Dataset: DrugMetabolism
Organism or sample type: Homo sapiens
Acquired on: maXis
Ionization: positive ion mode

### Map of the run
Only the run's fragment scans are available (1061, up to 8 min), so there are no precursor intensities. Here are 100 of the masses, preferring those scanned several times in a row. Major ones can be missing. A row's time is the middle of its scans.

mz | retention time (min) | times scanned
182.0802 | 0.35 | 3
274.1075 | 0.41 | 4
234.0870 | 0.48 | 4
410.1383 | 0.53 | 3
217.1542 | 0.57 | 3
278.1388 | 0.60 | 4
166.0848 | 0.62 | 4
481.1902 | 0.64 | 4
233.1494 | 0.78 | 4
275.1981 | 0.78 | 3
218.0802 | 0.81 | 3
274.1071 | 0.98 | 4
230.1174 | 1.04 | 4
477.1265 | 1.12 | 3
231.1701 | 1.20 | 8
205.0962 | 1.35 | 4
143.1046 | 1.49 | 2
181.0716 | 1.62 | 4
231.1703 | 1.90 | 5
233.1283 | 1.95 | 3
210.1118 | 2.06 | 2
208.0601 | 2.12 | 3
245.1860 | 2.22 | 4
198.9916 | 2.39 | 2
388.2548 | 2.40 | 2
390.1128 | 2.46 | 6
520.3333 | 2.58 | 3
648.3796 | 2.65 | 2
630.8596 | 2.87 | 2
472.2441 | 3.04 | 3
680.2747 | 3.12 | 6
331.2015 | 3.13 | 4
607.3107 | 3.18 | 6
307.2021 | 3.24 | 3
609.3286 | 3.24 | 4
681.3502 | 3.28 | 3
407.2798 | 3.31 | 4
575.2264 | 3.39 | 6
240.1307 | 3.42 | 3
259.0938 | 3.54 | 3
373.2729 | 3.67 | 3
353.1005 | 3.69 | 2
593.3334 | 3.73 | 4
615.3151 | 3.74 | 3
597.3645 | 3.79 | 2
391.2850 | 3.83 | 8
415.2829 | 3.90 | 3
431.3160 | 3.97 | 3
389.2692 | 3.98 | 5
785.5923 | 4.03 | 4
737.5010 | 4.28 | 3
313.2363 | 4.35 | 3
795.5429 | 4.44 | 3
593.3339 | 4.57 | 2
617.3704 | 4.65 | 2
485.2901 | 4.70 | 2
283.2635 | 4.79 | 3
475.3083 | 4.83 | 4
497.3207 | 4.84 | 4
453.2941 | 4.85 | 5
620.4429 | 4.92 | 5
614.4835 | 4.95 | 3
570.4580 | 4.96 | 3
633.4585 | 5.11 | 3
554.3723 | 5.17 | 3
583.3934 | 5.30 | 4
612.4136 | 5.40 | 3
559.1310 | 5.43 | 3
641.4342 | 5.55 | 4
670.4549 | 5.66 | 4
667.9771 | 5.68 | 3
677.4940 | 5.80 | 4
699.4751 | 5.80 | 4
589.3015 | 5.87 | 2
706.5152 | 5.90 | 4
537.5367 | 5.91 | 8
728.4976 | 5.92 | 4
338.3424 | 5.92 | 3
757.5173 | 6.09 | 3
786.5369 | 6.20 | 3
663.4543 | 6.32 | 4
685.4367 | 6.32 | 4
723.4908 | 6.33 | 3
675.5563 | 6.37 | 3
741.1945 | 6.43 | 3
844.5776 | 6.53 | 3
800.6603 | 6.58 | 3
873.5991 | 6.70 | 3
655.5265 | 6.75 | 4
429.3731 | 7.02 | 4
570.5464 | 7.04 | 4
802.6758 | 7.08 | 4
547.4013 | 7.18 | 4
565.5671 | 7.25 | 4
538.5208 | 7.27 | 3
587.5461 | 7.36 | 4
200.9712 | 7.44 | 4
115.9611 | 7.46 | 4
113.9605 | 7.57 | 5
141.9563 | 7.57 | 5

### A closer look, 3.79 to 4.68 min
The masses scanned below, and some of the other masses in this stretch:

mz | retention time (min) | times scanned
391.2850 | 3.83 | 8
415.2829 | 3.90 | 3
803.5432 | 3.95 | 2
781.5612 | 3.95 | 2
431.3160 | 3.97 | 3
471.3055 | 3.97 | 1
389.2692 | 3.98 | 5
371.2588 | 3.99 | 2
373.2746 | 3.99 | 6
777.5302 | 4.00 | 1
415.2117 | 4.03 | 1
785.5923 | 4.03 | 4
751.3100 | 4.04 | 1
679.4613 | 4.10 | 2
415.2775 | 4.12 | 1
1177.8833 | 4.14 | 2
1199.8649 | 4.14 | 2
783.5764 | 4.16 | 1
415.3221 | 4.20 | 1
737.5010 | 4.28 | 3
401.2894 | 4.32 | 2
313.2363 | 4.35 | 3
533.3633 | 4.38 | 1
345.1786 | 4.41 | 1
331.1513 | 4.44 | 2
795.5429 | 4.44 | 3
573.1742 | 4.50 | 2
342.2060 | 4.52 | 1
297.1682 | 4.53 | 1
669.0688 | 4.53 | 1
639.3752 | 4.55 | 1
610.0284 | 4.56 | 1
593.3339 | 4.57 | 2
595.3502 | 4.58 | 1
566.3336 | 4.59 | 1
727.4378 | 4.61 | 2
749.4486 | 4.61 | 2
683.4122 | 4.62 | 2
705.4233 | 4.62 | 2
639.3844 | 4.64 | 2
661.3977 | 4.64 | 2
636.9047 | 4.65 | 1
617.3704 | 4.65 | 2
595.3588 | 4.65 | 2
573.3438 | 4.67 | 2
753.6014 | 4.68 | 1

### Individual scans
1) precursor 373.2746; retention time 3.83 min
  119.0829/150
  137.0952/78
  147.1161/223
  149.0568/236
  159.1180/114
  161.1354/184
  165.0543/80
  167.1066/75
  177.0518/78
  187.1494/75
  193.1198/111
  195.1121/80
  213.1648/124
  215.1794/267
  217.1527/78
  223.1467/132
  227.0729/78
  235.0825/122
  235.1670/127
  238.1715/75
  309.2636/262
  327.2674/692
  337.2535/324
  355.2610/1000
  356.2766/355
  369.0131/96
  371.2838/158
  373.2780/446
The ion is C24H37O3+. Confidence 0.94.
Peak assignments:
- 137.0952 = C9H13O+
- 147.1161 = C11H15+
- 165.0543 = C9H9O3+
- 167.1066 = C10H15O2+
- 193.1198 = C12H17O2+ loss of C12H20O
- 213.1648 = C16H21+ loss of C8H16O3
- 215.1794 = C16H23+ loss of C8H14O3
- 235.1670 = C15H23O2+ loss of C9H14O
- 327.2674 = C23H35O+ loss of CH2O2
- 337.2535 = C24H33O+ loss of 2 H2O
- 355.2610 = C24H35O2+ loss of H2O

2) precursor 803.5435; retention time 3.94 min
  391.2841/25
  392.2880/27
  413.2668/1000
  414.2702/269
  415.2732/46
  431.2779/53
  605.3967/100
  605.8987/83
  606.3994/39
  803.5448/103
The ion is C48H76NaO8+. Confidence 1.00.

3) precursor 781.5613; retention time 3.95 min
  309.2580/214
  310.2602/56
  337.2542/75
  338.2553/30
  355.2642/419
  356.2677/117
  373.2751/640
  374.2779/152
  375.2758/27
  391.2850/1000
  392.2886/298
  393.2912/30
The ion is C48H77O8+. Confidence 1.00.
Peak assignments:
- 309.2580 = C23H33+
- 355.2642 = C24H35O2+
- 373.2751 = C24H37O3+
- 391.2850 = C24H39O4+

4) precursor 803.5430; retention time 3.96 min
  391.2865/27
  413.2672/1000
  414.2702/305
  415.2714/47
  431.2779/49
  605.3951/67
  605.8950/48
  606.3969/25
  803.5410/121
The ion is C48H76NaO8+. Confidence 1.00.
Peak assignments:
- 605.3951 = C33H58NaO8+ loss of C15H18
- 803.5410 = C48H76NaO8+ precursor

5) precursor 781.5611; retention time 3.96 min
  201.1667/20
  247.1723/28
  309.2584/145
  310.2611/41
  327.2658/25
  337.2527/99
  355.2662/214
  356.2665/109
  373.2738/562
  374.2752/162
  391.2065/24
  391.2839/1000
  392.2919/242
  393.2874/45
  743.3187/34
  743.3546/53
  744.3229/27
The ion is C48H77O8+. Confidence 1.00.
Peak assignments:
- 309.2584 = C23H33+
- 337.2527 = C24H33O+
- 373.2738 = C24H37O3+
- 391.2839 = C24H39O4+

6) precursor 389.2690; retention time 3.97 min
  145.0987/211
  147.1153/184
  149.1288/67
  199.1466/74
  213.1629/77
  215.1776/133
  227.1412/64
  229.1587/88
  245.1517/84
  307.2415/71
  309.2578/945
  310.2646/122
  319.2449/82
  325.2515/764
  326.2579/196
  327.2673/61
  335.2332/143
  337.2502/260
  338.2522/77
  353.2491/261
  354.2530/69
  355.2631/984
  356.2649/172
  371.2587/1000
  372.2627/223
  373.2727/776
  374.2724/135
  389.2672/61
The ion is C24H37O4+. Confidence 1.00.
Peak assignments:
- 147.1153 = C11H15+
- 199.1466 = C15H19+ loss of C9H18O4
- 213.1629 = C16H21+ loss of C8H16O4
- 215.1776 = C16H23+ loss of C8H14O4
- 227.1412 = C16H19O+ loss of C8H18O3
- 229.1587 = C16H21O+ loss of C8H16O3
- 245.1517 = C16H21O2+ loss of C8H16O2
- 307.2415 = C23H31+
- 309.2578 = C23H33+ loss of CH4O4
- 325.2515 = C23H33O+ loss of CH2O2 + H2O
- 327.2673 = C23H35O+ loss of CH2O3
- 335.2332 = C24H31O+ loss of 3 H2O
- 353.2491 = C24H33O2+ loss of 2 H2O
- 371.2587 = C24H35O3+ loss of H2O
- 389.2672 = C24H37O4+ precursor

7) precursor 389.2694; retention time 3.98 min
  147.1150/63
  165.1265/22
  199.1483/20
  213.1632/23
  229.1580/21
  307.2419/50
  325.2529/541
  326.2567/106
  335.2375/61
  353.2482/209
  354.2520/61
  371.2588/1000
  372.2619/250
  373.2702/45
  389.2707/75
The ion is C24H37O4+. Confidence 1.00.
Peak assignments:
- 147.1150 = C11H15+
- 307.2419 = C23H31+
- 325.2529 = C23H33O+ loss of CH2O2 + H2O
- 335.2375 = C24H31O+ loss of 3 H2O
- 353.2482 = C24H33O2+ loss of 2 H2O
- 371.2588 = C24H35O3+ loss of H2O
- 389.2707 = C24H37O4+ precursor

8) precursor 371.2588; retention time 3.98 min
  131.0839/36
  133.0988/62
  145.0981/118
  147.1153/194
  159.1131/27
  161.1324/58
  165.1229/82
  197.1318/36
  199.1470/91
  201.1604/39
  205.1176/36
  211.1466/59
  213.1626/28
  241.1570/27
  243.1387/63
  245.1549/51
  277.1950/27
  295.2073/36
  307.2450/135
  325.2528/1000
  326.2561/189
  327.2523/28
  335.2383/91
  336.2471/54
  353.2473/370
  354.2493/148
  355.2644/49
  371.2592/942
The ion is C24H35O3+. Confidence 1.00. Likely class: Steroids and steroid derivatives.
Peak assignments:
- 147.1153 = C11H15+
- 161.1324 = C12H17+
- 199.1470 = C15H19+ loss of C9H16O3
- 211.1466 = C16H19+ loss of C8H16O3
- 243.1387 = C16H19O2+ loss of C8H16O
- 245.1549 = C16H21O2+ loss of C8H14O
- 325.2528 = C23H33O+ loss of CH2O2
- 335.2383 = C24H31O+ loss of 2 H2O
- 353.2473 = C24H33O2+ loss of H2O
- 371.2592 = C24H35O3+ precursor

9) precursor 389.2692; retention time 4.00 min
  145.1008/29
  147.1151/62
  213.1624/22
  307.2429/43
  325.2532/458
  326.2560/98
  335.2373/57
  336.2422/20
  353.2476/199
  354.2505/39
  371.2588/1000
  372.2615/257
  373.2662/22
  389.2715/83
The ion is C24H37O4+. Confidence 1.00.
Peak assignments:
- 147.1151 = C11H15+
- 307.2429 = C23H31+
- 325.2532 = C23H33O+ loss of CH2O2 + H2O
- 335.2373 = C24H31O+ loss of 3 H2O
- 353.2476 = C24H33O2+ loss of 2 H2O
- 371.2588 = C24H35O3+ loss of H2O
- 389.2715 = C24H37O4+ precursor

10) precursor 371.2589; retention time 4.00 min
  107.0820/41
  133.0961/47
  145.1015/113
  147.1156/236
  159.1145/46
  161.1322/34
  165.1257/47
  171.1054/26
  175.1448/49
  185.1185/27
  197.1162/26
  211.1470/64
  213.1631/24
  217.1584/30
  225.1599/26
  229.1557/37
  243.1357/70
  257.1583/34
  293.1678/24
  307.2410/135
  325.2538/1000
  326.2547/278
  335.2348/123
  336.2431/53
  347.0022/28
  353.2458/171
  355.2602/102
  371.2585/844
The ion is C24H35O3+. Confidence 1.00.
Peak assignments:
- 145.1015 = C11H13+
- 147.1156 = C11H15+
- 159.1145 = C12H15+
- 165.1257 = C11H17O+
- 211.1470 = C16H19+ loss of C8H16O3
- 243.1357 = C16H19O2+ loss of C8H16O
- 307.2410 = C23H31+ loss of CH2O2 + H2O
- 325.2538 = C23H33O+ loss of CH2O2
- 335.2348 = C24H31O+ loss of 2 H2O
- 353.2458 = C24H33O2+ loss of H2O
- 371.2585 = C24H35O3+ precursor

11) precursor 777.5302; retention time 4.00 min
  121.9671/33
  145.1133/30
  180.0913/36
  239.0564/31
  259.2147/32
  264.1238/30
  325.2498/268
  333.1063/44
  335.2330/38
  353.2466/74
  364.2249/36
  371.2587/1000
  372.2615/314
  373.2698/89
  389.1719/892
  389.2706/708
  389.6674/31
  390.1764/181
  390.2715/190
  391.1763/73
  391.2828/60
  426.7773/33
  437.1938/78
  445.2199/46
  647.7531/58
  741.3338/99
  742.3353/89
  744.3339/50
Ion formula probably C48H73O8+. Confidence 0.57.
Peak assignments:
- 325.2498 = C23H33O+
- 353.2466 = C24H33O2+
- 371.2587 = C24H35O3+
- 373.2698 = C24H37O3+
- 389.1719 = C25H25O4+
- 389.2706 = C24H37O4+
- 391.1763 = C21H27O7+
- 391.2828 = C24H39O4+
- 437.1938 = C26H29O6+
- 445.2199 = C25H33O7+

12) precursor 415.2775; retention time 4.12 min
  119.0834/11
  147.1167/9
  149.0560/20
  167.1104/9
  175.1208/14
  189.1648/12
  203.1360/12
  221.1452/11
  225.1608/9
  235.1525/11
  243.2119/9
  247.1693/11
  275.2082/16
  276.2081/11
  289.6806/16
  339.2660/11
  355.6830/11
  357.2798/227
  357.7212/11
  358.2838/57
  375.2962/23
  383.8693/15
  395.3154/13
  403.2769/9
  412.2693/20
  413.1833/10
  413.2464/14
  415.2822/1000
Likely formula C24H40O4 ([M+Na]+, ion C24H40NaO4+). This scan alone may not settle the call. Confidence 0.79.
Peak assignments:
- 149.0560 = C7H10NaO2+
- 189.1648 = C14H21+
- 243.2119 = C18H27+ loss of C6H13NaO4
- 247.1693 = C16H23O2+ loss of C8H17NaO2
- 357.2798 = C24H37O2+
- 415.2822 = C24H40NaO4+ precursor

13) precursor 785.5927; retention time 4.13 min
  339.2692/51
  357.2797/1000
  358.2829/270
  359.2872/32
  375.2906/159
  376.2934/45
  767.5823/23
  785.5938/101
The ion is C48H81O8+. Confidence 1.00.
Peak assignments:
- 339.2692 = C24H35O+
- 357.2797 = C24H37O2+
- 375.2906 = C24H39O3+
- 785.5938 = C48H81O8+ precursor

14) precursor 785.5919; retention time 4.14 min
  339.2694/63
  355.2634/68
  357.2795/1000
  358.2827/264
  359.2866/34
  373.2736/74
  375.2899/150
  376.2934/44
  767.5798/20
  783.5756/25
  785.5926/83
The ion is C48H81O8+. Confidence 1.00.
Peak assignments:
- 339.2694 = C24H35O+
- 355.2634 = C24H35O2+
- 357.2795 = C24H37O2+
- 373.2736 = C24H37O3+
- 375.2899 = C24H39O3+
- 785.5926 = C48H81O8+ precursor

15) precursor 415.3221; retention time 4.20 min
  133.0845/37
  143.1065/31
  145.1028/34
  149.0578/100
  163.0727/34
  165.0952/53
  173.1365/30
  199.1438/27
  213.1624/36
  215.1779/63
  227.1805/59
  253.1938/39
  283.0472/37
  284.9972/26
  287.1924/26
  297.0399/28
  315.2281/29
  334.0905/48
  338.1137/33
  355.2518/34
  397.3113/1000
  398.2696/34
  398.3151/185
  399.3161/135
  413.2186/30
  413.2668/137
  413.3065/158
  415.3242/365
[M+H-2H2O]+ of C27H46O5; probably trihydroxycholestanoic acid, CC(CCCC(C)C1CCC2C3C(O)CC4CC(O)CCC4(C)C3CC(O)C12C)C(=O)O or a near isomer. Confidence 0.71.
Peak assignments:
- 149.0578 = C9H9O2+
- 215.1779 = C16H23+
- 227.1805 = C17H23+ loss of C10H20O3
- 397.3113 = C27H41O2+ loss of H2O
Chance of each structure for C27H46O5 [M+H-2H2O]+:
- trihydroxycholestanoic acid, CC(CCCC(C)C1CCC2C3C(O)CC4CC(O)CCC4(C)C3CC(O)C12C)C(=O)O (0.20)
- CC(CCCC(C)C1CC(O)C2C3C(O)CC4CC(O)CCC4(C)C3CCC12C)C(=O)O (0.04)
- CCC1C(O)C2C(CC(O)C3(C)C(C(C)CC(C)C(=O)O)CCC23)C2(C)CCC(O)CC12 (0.03)
- something else (0.73)

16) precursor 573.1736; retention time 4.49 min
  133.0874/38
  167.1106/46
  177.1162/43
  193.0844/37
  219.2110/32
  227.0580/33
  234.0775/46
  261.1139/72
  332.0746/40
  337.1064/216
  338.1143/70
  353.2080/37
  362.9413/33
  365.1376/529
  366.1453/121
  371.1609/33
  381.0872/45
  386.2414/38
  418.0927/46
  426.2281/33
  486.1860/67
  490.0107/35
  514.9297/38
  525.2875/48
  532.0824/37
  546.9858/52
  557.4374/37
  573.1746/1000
Likely formula C30H30O10 ([M+Na]+, ion C30H30NaO10+). Confidence 0.91. Likely class: Benzene and substituted derivatives. Another ion of the same compound would help confirm this.

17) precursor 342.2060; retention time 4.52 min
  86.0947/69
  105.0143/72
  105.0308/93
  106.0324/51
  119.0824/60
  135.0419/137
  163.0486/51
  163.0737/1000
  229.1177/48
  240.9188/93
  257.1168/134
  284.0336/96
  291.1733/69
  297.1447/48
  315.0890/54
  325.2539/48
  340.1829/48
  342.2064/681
Ion formula probably C21H28NO3+. Confidence 0.74.
Peak assignments:
- 86.0947 = C5H12N+
- 135.0419 = C8H7O2+
- 163.0737 = C10H11O2+ loss of C11H17NO
- 257.1168 = C16H17O3+ loss of C5H11N
- 297.1447 = C19H21O3+ loss of C2H7N
- 342.2064 = C21H28NO3+ precursor

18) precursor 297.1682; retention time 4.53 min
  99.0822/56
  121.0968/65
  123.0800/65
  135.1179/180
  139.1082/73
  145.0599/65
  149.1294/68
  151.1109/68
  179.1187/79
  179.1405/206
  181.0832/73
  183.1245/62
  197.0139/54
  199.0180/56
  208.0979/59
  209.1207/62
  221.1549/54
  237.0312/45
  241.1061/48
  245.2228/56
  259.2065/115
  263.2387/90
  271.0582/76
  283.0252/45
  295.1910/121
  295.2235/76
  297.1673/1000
Precursor loses C4H8 to 241.1061, C6H10O4 to 151.1109. Fragments with one fitting formula: 135.1179 C10H15+. No confident formula. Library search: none.

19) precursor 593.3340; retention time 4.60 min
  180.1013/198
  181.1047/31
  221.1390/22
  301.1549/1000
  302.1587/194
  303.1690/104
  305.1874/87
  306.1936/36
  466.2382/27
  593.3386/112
The ion is C33H45N4O6+. Confidence 1.00.
Peak assignments:
- 180.1013 = C10H14NO2+
- 303.1690 = C17H23N2O3+

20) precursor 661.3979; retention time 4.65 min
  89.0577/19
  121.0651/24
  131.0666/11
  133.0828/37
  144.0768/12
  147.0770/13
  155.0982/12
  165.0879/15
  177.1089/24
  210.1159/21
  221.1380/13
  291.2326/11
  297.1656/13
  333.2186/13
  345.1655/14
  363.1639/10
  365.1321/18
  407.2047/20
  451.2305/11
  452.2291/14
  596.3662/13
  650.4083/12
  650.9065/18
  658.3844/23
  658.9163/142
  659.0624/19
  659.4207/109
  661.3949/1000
Ion formula probably C30H61O15+.

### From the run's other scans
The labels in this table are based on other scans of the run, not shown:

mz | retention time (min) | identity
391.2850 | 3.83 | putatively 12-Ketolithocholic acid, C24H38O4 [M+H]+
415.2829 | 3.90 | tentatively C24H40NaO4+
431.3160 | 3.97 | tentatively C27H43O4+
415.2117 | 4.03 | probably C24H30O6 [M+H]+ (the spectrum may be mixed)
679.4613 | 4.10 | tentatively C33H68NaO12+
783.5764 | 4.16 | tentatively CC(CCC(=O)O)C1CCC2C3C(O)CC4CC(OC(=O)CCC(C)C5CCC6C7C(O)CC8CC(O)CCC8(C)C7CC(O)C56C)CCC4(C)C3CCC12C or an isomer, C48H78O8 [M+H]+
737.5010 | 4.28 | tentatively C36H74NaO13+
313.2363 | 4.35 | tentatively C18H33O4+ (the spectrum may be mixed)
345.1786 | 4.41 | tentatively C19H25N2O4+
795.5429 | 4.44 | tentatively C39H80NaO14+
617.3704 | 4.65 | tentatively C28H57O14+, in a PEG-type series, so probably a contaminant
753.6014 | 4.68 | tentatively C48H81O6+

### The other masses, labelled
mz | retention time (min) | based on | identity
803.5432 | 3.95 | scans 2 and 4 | C48H76NaO8+
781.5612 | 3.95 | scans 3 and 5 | C48H77O8+
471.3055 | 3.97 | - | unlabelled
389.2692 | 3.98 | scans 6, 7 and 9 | C24H37O4+
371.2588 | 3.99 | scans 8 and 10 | C24H35O3+
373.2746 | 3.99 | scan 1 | C24H37O3+
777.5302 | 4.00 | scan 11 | tentatively C48H73O8+
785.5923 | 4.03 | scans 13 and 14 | C48H81O8+
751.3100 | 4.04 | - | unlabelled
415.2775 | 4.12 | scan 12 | probably C24H40O4 [M+Na]+
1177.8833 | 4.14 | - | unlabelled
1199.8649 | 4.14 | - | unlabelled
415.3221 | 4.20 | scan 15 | likely trihydroxycholestanoic acid or an isomer, C27H46O5 [M+H-2H2O]+
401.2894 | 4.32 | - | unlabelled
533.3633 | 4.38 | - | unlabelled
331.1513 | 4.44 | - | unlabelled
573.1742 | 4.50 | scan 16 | probably C30H30O10 [M+Na]+
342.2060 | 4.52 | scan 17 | tentatively C21H28NO3+
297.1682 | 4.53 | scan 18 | unlabelled
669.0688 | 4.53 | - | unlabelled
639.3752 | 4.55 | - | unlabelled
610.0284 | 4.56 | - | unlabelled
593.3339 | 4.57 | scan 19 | C33H45N4O6+
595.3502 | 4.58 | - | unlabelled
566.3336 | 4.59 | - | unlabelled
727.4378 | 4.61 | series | probably a PEG-type polymer or detergent, one of a series with steps of C2H4O
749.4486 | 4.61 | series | probably a PEG-type polymer or detergent, one of a series with steps of C2H4O
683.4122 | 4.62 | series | probably a PEG-type polymer or detergent, one of a series with steps of C2H4O
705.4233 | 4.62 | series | probably a PEG-type polymer or detergent, one of a series with steps of C2H4O
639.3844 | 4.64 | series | probably a PEG-type polymer or detergent, one of a series with steps of C2H4O
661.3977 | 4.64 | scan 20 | tentatively C30H61O15+, in a PEG-type series, so probably a contaminant
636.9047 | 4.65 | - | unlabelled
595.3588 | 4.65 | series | probably a PEG-type polymer or detergent, one of a series with steps of C2H4O
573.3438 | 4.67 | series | probably a PEG-type polymer or detergent, one of a series with steps of C2H4O